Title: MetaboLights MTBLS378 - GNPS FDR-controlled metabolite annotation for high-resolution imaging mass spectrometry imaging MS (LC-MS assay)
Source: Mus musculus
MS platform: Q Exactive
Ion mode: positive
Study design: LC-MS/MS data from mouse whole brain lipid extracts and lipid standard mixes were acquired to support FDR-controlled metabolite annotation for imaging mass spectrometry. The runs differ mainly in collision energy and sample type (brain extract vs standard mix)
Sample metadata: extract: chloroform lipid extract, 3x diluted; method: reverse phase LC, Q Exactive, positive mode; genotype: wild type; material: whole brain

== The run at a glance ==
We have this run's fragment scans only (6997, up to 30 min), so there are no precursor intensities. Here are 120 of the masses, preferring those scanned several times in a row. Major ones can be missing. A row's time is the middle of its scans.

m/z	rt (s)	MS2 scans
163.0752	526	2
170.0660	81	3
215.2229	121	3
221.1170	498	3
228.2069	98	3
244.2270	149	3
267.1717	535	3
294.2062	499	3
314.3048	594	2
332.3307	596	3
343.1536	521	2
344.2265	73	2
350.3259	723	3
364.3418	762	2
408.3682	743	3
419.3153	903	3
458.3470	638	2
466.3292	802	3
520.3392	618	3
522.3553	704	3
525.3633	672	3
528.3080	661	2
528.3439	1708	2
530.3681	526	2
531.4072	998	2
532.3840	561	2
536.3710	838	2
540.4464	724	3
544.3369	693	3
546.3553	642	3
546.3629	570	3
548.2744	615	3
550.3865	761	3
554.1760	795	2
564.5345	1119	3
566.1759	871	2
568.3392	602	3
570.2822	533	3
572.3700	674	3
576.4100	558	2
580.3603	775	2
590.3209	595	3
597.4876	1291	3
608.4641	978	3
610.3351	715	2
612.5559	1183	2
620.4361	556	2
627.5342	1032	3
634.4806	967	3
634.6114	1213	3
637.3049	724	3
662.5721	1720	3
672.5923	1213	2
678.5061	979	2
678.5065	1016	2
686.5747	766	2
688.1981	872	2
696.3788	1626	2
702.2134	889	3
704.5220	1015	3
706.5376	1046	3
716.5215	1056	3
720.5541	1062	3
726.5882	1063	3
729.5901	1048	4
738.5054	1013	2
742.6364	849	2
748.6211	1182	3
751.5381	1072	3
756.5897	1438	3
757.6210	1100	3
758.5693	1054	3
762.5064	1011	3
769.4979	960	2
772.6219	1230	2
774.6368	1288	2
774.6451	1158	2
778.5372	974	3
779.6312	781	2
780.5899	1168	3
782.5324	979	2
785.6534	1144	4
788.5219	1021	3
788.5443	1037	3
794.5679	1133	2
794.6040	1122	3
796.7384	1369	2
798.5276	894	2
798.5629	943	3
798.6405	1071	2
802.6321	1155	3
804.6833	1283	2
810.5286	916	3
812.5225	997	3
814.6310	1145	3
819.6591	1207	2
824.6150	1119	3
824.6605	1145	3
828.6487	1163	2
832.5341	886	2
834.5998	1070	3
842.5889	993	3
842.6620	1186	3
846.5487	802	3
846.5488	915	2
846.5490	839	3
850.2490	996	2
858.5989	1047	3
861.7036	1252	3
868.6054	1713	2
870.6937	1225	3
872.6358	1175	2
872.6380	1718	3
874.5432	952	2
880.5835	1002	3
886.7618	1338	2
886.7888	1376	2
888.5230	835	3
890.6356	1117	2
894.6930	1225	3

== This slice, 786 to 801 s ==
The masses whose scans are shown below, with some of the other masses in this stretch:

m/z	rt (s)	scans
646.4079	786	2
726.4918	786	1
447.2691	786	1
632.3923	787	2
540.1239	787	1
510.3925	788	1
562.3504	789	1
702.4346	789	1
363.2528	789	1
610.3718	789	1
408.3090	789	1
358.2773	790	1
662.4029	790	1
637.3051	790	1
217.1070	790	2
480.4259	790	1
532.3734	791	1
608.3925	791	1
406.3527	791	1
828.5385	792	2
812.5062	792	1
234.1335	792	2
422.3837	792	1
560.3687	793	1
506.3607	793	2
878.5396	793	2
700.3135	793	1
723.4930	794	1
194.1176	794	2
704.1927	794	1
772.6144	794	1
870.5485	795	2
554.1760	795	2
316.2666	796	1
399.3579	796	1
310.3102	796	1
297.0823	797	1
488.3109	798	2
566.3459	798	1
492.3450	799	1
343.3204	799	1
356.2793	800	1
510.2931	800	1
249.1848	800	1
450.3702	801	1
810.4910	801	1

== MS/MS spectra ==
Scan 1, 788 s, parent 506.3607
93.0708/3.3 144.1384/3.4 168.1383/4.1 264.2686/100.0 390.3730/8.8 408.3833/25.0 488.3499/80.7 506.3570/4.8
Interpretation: Likely the lipid CerP 26:1;O2 (C26H52NO6P, [M+H]+).
Assigned peaks:
- m/z 168.1383 C10H18NO+
- m/z 264.2686 C18H34N+
- m/z 488.3499 C26H51NO5P+ (loss of H2O)
- m/z 506.3570 precursor

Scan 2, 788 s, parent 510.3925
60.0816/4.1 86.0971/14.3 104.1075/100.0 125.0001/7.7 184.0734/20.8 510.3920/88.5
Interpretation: Lipid LPC O-18:0 (C26H56NO6P, [M+H]+), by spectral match.
Assigned peaks:
- m/z 60.0816 C3H10N+
- m/z 86.0971 C5H12N+
- m/z 104.1075 C5H14NO+
- m/z 125.0001 C2H6O4P+
- m/z 510.3920 precursor

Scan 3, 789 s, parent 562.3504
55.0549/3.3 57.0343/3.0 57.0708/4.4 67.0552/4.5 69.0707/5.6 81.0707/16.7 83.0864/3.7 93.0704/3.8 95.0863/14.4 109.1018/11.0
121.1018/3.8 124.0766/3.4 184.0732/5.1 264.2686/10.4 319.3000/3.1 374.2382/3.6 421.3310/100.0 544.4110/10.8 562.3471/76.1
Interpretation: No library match. No formula scored well. By mass alone: 109.1018 C8H13+, 95.0863 C7H11+, 81.0707 C6H9+, 69.0707 C5H9+.

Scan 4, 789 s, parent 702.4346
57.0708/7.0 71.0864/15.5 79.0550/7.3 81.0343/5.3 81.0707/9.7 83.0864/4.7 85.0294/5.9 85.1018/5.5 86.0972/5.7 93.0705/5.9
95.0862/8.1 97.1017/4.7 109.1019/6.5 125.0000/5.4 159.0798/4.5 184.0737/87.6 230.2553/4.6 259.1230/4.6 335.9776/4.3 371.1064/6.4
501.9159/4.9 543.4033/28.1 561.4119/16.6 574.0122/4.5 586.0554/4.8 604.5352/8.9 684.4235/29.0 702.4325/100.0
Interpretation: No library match. Ranked ion formulas (unconfirmed): C36H65NO10P+, score 0.79; C41H61NNaO7+, score 0.09. Top candidate: [M+H]+ of C36H64NO10P. Assuming C36H65NO10P+: peaks explained: 684.4235 C36H63NO9P+, 543.4033 C27H60O8P+, 371.1064 C20H20O5P+, 125.0000 C2H6O4P+, 109.1019 C8H13+, 97.1017 C7H13+, 95.0862 C7H11+, 93.0705 C7H9+, 86.0972 C5H12N+, 85.1018 C6H13+, 85.0294 C4H5O2+, 83.0864 C6H11+, 81.0707 C6H9+, 81.0343 C5H5O+, 79.0550 C6H7+, 71.0864 C5H11+, 57.0708 C4H9+.

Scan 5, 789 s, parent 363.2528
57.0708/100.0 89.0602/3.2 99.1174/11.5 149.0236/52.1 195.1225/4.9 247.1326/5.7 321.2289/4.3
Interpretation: [M+H]+ of C22H34O4; a weak lead is Diheptyl phthalate, CCCCCCCOC(=O)c1ccccc1C(=O)OCCCCCCC or something close to it. Class: Benzene and substituted derivatives.
Assigned peaks:
- m/z 57.0708 C4H9+
- m/z 99.1174 C7H15+
- m/z 149.0236 C8H5O3+

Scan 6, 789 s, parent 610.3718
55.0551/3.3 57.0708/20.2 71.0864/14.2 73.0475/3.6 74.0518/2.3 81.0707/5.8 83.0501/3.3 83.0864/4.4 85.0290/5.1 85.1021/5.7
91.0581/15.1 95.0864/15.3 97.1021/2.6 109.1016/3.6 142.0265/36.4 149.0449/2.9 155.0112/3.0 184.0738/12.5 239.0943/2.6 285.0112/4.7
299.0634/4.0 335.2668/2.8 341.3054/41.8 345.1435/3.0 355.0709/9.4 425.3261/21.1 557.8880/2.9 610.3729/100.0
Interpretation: Ion formula probably C29H57NO10P+. This spectrum alone may not be enough to confirm it.
Possible structures for C29H56NO10P [M+H]+ (probability):
- CCCCCCCCCCCCCCCCCC(=O)OCC(O)COP(=O)(O)OCC(NC(=O)CCCC)C(=O)O: 0.13
- none of these: 0.87
Assigned peaks:
- m/z 55.0551 C4H7+
- m/z 57.0708 C4H9+
- m/z 71.0864 C5H11+
- m/z 81.0707 C6H9+
- m/z 83.0501 C5H7O+
- m/z 83.0864 C6H11+
- m/z 85.0290 C4H5O2+
- m/z 85.1021 C6H13+
- m/z 95.0864 C7H11+
- m/z 97.1021 C7H13+
- m/z 109.1016 C8H13+
- m/z 142.0265 C2H9NO4P+
- m/z 149.0449 C5H9O5+
- m/z 155.0112 C3H8O5P+
- m/z 341.3054 C21H41O3+
- m/z 425.3261 C25H45O5+
- m/z 610.3729 precursor

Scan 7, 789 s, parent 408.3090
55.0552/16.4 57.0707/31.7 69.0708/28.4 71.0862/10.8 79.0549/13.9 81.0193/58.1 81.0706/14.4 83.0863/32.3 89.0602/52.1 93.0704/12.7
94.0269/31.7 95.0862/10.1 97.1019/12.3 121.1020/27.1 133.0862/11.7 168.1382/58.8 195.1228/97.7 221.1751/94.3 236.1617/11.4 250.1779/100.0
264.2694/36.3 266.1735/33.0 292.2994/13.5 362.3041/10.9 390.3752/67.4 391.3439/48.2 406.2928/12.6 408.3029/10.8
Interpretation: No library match. No formula scored well. Mass differences fit CH2O2 to 362.3041. By mass alone: 133.0862 C6H13O3+, 121.1020 C9H13+, 97.1019 C7H13+, 95.0862 C7H11+, 93.0704 C7H9+, 89.0602 C4H9O2+, 83.0863 C6H11+, 81.0706 C6H9+, 79.0549 C6H7+, 71.0862 C5H11+, 69.0708 C5H9+, 57.0707 C4H9+. Possible markers: 89.0602 (polyethylene glycol unit).

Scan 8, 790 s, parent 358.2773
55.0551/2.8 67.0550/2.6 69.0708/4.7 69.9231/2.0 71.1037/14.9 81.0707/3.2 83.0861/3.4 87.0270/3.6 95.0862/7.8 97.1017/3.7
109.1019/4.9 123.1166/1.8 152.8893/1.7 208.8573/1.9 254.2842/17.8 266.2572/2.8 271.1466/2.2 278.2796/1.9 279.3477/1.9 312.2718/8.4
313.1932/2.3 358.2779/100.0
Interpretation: Ion formula probably C20H40NO2S+.
Assigned peaks:
- m/z 55.0551 C4H7+
- m/z 67.0550 C5H7+
- m/z 69.0708 C5H9+
- m/z 81.0707 C6H9+
- m/z 83.0861 C6H11+
- m/z 87.0270 C4H7S+
- m/z 95.0862 C7H11+
- m/z 97.1017 C7H13+
- m/z 109.1019 C8H13+
- m/z 123.1166 C9H15+
- m/z 254.2842 C17H36N+
- m/z 358.2779 precursor

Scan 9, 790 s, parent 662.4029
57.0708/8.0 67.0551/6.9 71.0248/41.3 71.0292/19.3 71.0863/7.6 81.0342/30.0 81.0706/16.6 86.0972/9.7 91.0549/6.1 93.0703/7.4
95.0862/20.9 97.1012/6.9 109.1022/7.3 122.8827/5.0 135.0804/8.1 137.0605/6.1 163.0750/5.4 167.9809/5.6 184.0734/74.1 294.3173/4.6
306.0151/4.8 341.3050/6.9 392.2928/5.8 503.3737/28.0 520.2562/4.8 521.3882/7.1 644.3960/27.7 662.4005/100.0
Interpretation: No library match. No formula scored well. Mass differences fit H2O to 644.3960. By mass alone: 137.0605 C8H9O2+, 109.1022 C8H13+, 97.1012 C7H13+, 95.0862 C7H11+, 93.0703 C7H9+, 91.0549 C7H7+, 86.0972 C5H12N+, 81.0706 C6H9+, 81.0342 C5H5O+, 71.0863 C5H11+, 71.0248 C2H3N2O+, 67.0551 C5H7+, 57.0708 C4H9+.

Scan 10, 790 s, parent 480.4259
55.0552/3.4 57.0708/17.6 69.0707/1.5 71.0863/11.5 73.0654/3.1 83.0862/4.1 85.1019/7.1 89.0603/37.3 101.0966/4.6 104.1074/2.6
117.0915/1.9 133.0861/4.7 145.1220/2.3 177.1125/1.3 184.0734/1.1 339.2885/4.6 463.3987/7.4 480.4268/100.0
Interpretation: [M+NH4]+ of C26H54O6; a weak lead is CCCCCCCCCCCCOCCOCCOCCOCCOCCOCCCC or something close to it. Class: Organooxygen compounds.
Assigned peaks:
- m/z 55.0552 C4H7+
- m/z 57.0708 C4H9+
- m/z 69.0707 C5H9+
- m/z 71.0863 C5H11+
- m/z 73.0654 C4H9O+
- m/z 83.0862 C6H11+
- m/z 85.1019 C6H13+
- m/z 101.0966 C6H13O+
- m/z 117.0915 C6H13O2+
- m/z 145.1220 C8H17O2+
- m/z 480.4268 precursor

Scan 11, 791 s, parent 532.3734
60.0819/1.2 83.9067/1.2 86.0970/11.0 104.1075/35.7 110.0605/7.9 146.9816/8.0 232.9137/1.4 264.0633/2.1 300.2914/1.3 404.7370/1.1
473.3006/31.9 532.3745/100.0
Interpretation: Appears at about the same time as scan 2, and the two masses fit one molecule, C26H56NO6P, as [M+H]+ there and [M+Na]+ here. Likely the lipid LPC O-18:0 (C26H56NO6P, [M+Na]+).
Assigned peaks:
- m/z 86.0970 C5H12N+
- m/z 104.1075 C5H14NO+
- m/z 110.0605 C6H8NO+
- m/z 146.9816 C2H5NaO4P+
- m/z 473.3006 C23H47NaO6P+ (loss of C3H9N)
- m/z 532.3745 precursor

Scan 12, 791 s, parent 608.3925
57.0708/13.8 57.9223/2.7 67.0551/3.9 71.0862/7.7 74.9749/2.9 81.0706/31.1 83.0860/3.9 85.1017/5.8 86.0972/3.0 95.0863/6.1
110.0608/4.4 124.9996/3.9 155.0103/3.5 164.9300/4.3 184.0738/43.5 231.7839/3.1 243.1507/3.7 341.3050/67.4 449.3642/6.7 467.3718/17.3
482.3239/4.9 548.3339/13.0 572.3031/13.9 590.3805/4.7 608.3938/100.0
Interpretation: Ion formula probably C30H59NO9P+. This spectrum alone may not be enough to confirm it.
Assigned peaks:
- m/z 57.0708 C4H9+
- m/z 67.0551 C5H7+
- m/z 71.0862 C5H11+
- m/z 81.0706 C6H9+
- m/z 83.0860 C6H11+
- m/z 85.1017 C6H13+
- m/z 86.0972 C5H12N+
- m/z 95.0863 C7H11+
- m/z 110.0608 C6H8NO+
- m/z 124.9996 C2H6O4P+
- m/z 155.0103 C3H8O5P+
- m/z 341.3050 C21H41O3+
- m/z 449.3642 C28H49O4+
- m/z 608.3938 precursor

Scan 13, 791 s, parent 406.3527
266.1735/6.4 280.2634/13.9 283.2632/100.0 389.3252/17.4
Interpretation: Ion formula probably C22H48NO5+. Some main peaks are unassigned, so the spectrum may be mixed.

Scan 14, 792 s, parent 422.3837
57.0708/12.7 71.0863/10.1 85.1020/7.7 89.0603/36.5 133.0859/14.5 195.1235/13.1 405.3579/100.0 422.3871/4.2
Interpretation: [M+NH4]+ of C23H48O5; a weak lead is 2-[2-[2-(2-pentadecoxyethoxy)ethoxy]ethoxy]ethanol, CCCCCCCCCCCCCCCOCCOCCOCCOCCO or something close to it.
Assigned peaks:
- m/z 57.0708 C4H9+
- m/z 71.0863 C5H11+
- m/z 85.1020 C6H13+
- m/z 195.1235 C8H19O5+
- m/z 405.3579 C23H49O5+ (loss of NH3)
- m/z 422.3871 precursor

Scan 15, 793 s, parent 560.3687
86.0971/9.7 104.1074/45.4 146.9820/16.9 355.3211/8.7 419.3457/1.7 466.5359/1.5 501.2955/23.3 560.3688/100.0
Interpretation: Likely the lipid LPC 19:0 (C27H56NO7P, [M+Na]+).
Assigned peaks:
- m/z 86.0971 C5H12N+
- m/z 104.1074 C5H14NO+
- m/z 146.9820 C2H5NaO4P+
- m/z 355.3211 C22H43O3+
- m/z 501.2955 C24H47NaO7P+ (loss of C3H9N)
- m/z 560.3688 precursor

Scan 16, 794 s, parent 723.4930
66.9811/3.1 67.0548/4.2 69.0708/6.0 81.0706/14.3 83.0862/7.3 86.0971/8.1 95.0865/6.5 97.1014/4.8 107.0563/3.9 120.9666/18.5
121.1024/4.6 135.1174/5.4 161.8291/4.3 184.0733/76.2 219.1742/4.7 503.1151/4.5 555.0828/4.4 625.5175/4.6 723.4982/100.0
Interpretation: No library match. No formula scored well. By mass alone: 135.1174 C10H15+, 121.1024 C9H13+, 97.1014 C7H13+, 95.0865 C7H11+, 86.0971 C5H12N+, 83.0862 C6H11+, 81.0706 C6H9+, 69.0708 C5H9+, 67.0548 C5H7+.

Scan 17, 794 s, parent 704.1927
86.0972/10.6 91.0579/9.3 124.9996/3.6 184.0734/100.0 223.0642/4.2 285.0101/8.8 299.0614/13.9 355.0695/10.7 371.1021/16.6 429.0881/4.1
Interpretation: Reads as siloxane background ion.

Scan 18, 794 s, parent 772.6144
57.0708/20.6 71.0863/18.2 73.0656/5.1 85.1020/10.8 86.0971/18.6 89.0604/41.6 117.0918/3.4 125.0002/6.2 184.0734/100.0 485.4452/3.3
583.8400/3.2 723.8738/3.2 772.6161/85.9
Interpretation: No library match. No formula scored well. By mass alone: 89.0604 C4H9O2+, 86.0971 C5H12N+, 85.1020 C6H13+, 73.0656 C4H9O+, 71.0863 C5H11+, 57.0708 C4H9+. Possible markers: 89.0604 (polyethylene glycol unit).

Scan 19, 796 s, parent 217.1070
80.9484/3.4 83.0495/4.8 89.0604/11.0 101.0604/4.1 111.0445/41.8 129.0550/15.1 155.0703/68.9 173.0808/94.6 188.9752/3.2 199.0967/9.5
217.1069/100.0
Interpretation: Ion formula C10H17O5+; adduct and structure open.
Assigned peaks:
- m/z 83.0495 C5H7O+
- m/z 89.0604 C4H9O2+
- m/z 101.0604 C5H9O2+
- m/z 111.0445 C6H7O2+
- m/z 129.0550 C6H9O3+ (loss of C4H8O2)
- m/z 155.0703 C8H11O3+ (loss of C2H6O2)
- m/z 173.0808 C8H13O4+ (loss of C2H4O)
- m/z 199.0967 C10H15O4+ (loss of H2O)
- m/z 217.1069 precursor

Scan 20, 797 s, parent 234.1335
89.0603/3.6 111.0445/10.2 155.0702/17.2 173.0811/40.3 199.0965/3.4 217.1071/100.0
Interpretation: Ion formula C10H20NO5+; adduct and structure open.
Assigned peaks:
- m/z 111.0445 C6H7O2+
- m/z 155.0702 C8H11O3+
- m/z 173.0811 C8H13O4+ (loss of C2H7NO)
- m/z 217.1071 C10H17O5+ (loss of NH3)

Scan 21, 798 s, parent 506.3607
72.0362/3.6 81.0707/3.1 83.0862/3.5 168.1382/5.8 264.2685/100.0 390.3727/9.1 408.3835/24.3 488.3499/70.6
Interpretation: Ion formula C26H53NO6P+; adduct and structure open.

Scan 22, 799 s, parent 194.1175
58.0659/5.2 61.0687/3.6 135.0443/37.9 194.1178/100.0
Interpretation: Likely formula C11H15NO2 ([M+H]+, ion C11H16NO2+).
Possible structures for C11H15NO2 [M+H]+ (probability):
- 1,3-Benzodioxolylbutanamine, CCC(N)Cc1ccc2c(c1)OCO2: 0.12
- CNC(C)Cc1cccc(C(=O)O)c1 (in silico): 0.09
- none of these: 0.79
Assigned peaks:
- m/z 58.0659 C3H8N+
- m/z 135.0443 C8H7O2+ (loss of C3H9N)
- m/z 194.1178 precursor

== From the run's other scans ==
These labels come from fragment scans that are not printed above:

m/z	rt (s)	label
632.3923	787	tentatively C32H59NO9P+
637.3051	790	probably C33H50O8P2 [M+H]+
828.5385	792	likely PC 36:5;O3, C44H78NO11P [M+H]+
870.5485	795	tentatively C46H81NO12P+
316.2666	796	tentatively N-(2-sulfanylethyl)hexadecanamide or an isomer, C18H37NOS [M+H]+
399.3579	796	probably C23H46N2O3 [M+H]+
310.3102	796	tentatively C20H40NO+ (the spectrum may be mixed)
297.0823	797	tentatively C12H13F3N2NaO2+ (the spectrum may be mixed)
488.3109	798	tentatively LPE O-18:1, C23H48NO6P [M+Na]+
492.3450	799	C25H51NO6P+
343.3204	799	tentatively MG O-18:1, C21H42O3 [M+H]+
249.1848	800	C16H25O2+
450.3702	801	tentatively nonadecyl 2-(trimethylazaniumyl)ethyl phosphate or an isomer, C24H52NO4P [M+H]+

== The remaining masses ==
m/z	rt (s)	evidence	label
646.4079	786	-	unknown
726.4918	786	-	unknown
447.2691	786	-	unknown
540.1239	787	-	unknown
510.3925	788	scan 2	putatively LPC O-18:0, C26H56NO6P [M+H]+
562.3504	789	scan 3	unknown
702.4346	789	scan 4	unknown
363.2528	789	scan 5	tentatively Diheptyl phthalate or an isomer, C22H34O4 [M+H]+, usually a lab contaminant
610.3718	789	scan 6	tentatively C29H57NO10P+
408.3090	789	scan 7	unknown
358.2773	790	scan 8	tentatively C20H40NO2S+
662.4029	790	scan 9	unknown
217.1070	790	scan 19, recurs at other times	C10H17O5+ (perhaps background, or a peak's tail)
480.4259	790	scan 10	tentatively CCCCCCCCCCCCOCCOCCOCCOCCOCCOCCCC or an isomer, C26H54O6 [M+NH4]+, usually a lab contaminant
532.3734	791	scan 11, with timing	probably [M+Na]+ of the molecule that gives 510.3925 (putatively LPC O-18:0)
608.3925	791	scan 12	tentatively C30H59NO9P+
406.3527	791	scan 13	tentatively C22H48NO5+ (the spectrum may be mixed)
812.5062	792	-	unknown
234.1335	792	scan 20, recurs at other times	C10H20NO5+ (perhaps background, or a peak's tail)
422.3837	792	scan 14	tentatively 2-[2-[2-(2-pentadecoxyethoxy)ethoxy]ethoxy]ethanol or an isomer, C23H48O5 [M+NH4]+, usually a lab contaminant
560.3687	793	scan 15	likely LPC 19:0, C27H56NO7P [M+Na]+
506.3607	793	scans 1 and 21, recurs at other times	likely CerP 26:1;O2, C26H52NO6P [M+H]+, often an added standard (perhaps background, or a peak's tail)
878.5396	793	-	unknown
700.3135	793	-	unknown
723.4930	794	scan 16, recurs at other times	unknown (perhaps background, or a peak's tail)
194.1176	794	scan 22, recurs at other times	probably C11H15NO2 [M+H]+ (perhaps background, or a peak's tail)
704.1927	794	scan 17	probably a siloxane background ion
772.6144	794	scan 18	unknown
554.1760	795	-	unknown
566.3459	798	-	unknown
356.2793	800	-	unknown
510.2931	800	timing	probably [M+2Na-H]+ of the molecule that gives 488.3109 (tentatively LPE O-18:1)
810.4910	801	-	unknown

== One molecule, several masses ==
- At 788 s, 2 masses probably come from one molecule, putatively LPC O-18:0 (C26H56NO6P): 510.3925 [M+H]+ and 532.3734 [M+Na]+.
- At 798 s, 2 masses probably come from one molecule, tentatively LPE O-18:1 (C23H48NO6P): 488.3109 [M+Na]+ and 510.2931 [M+2Na-H]+.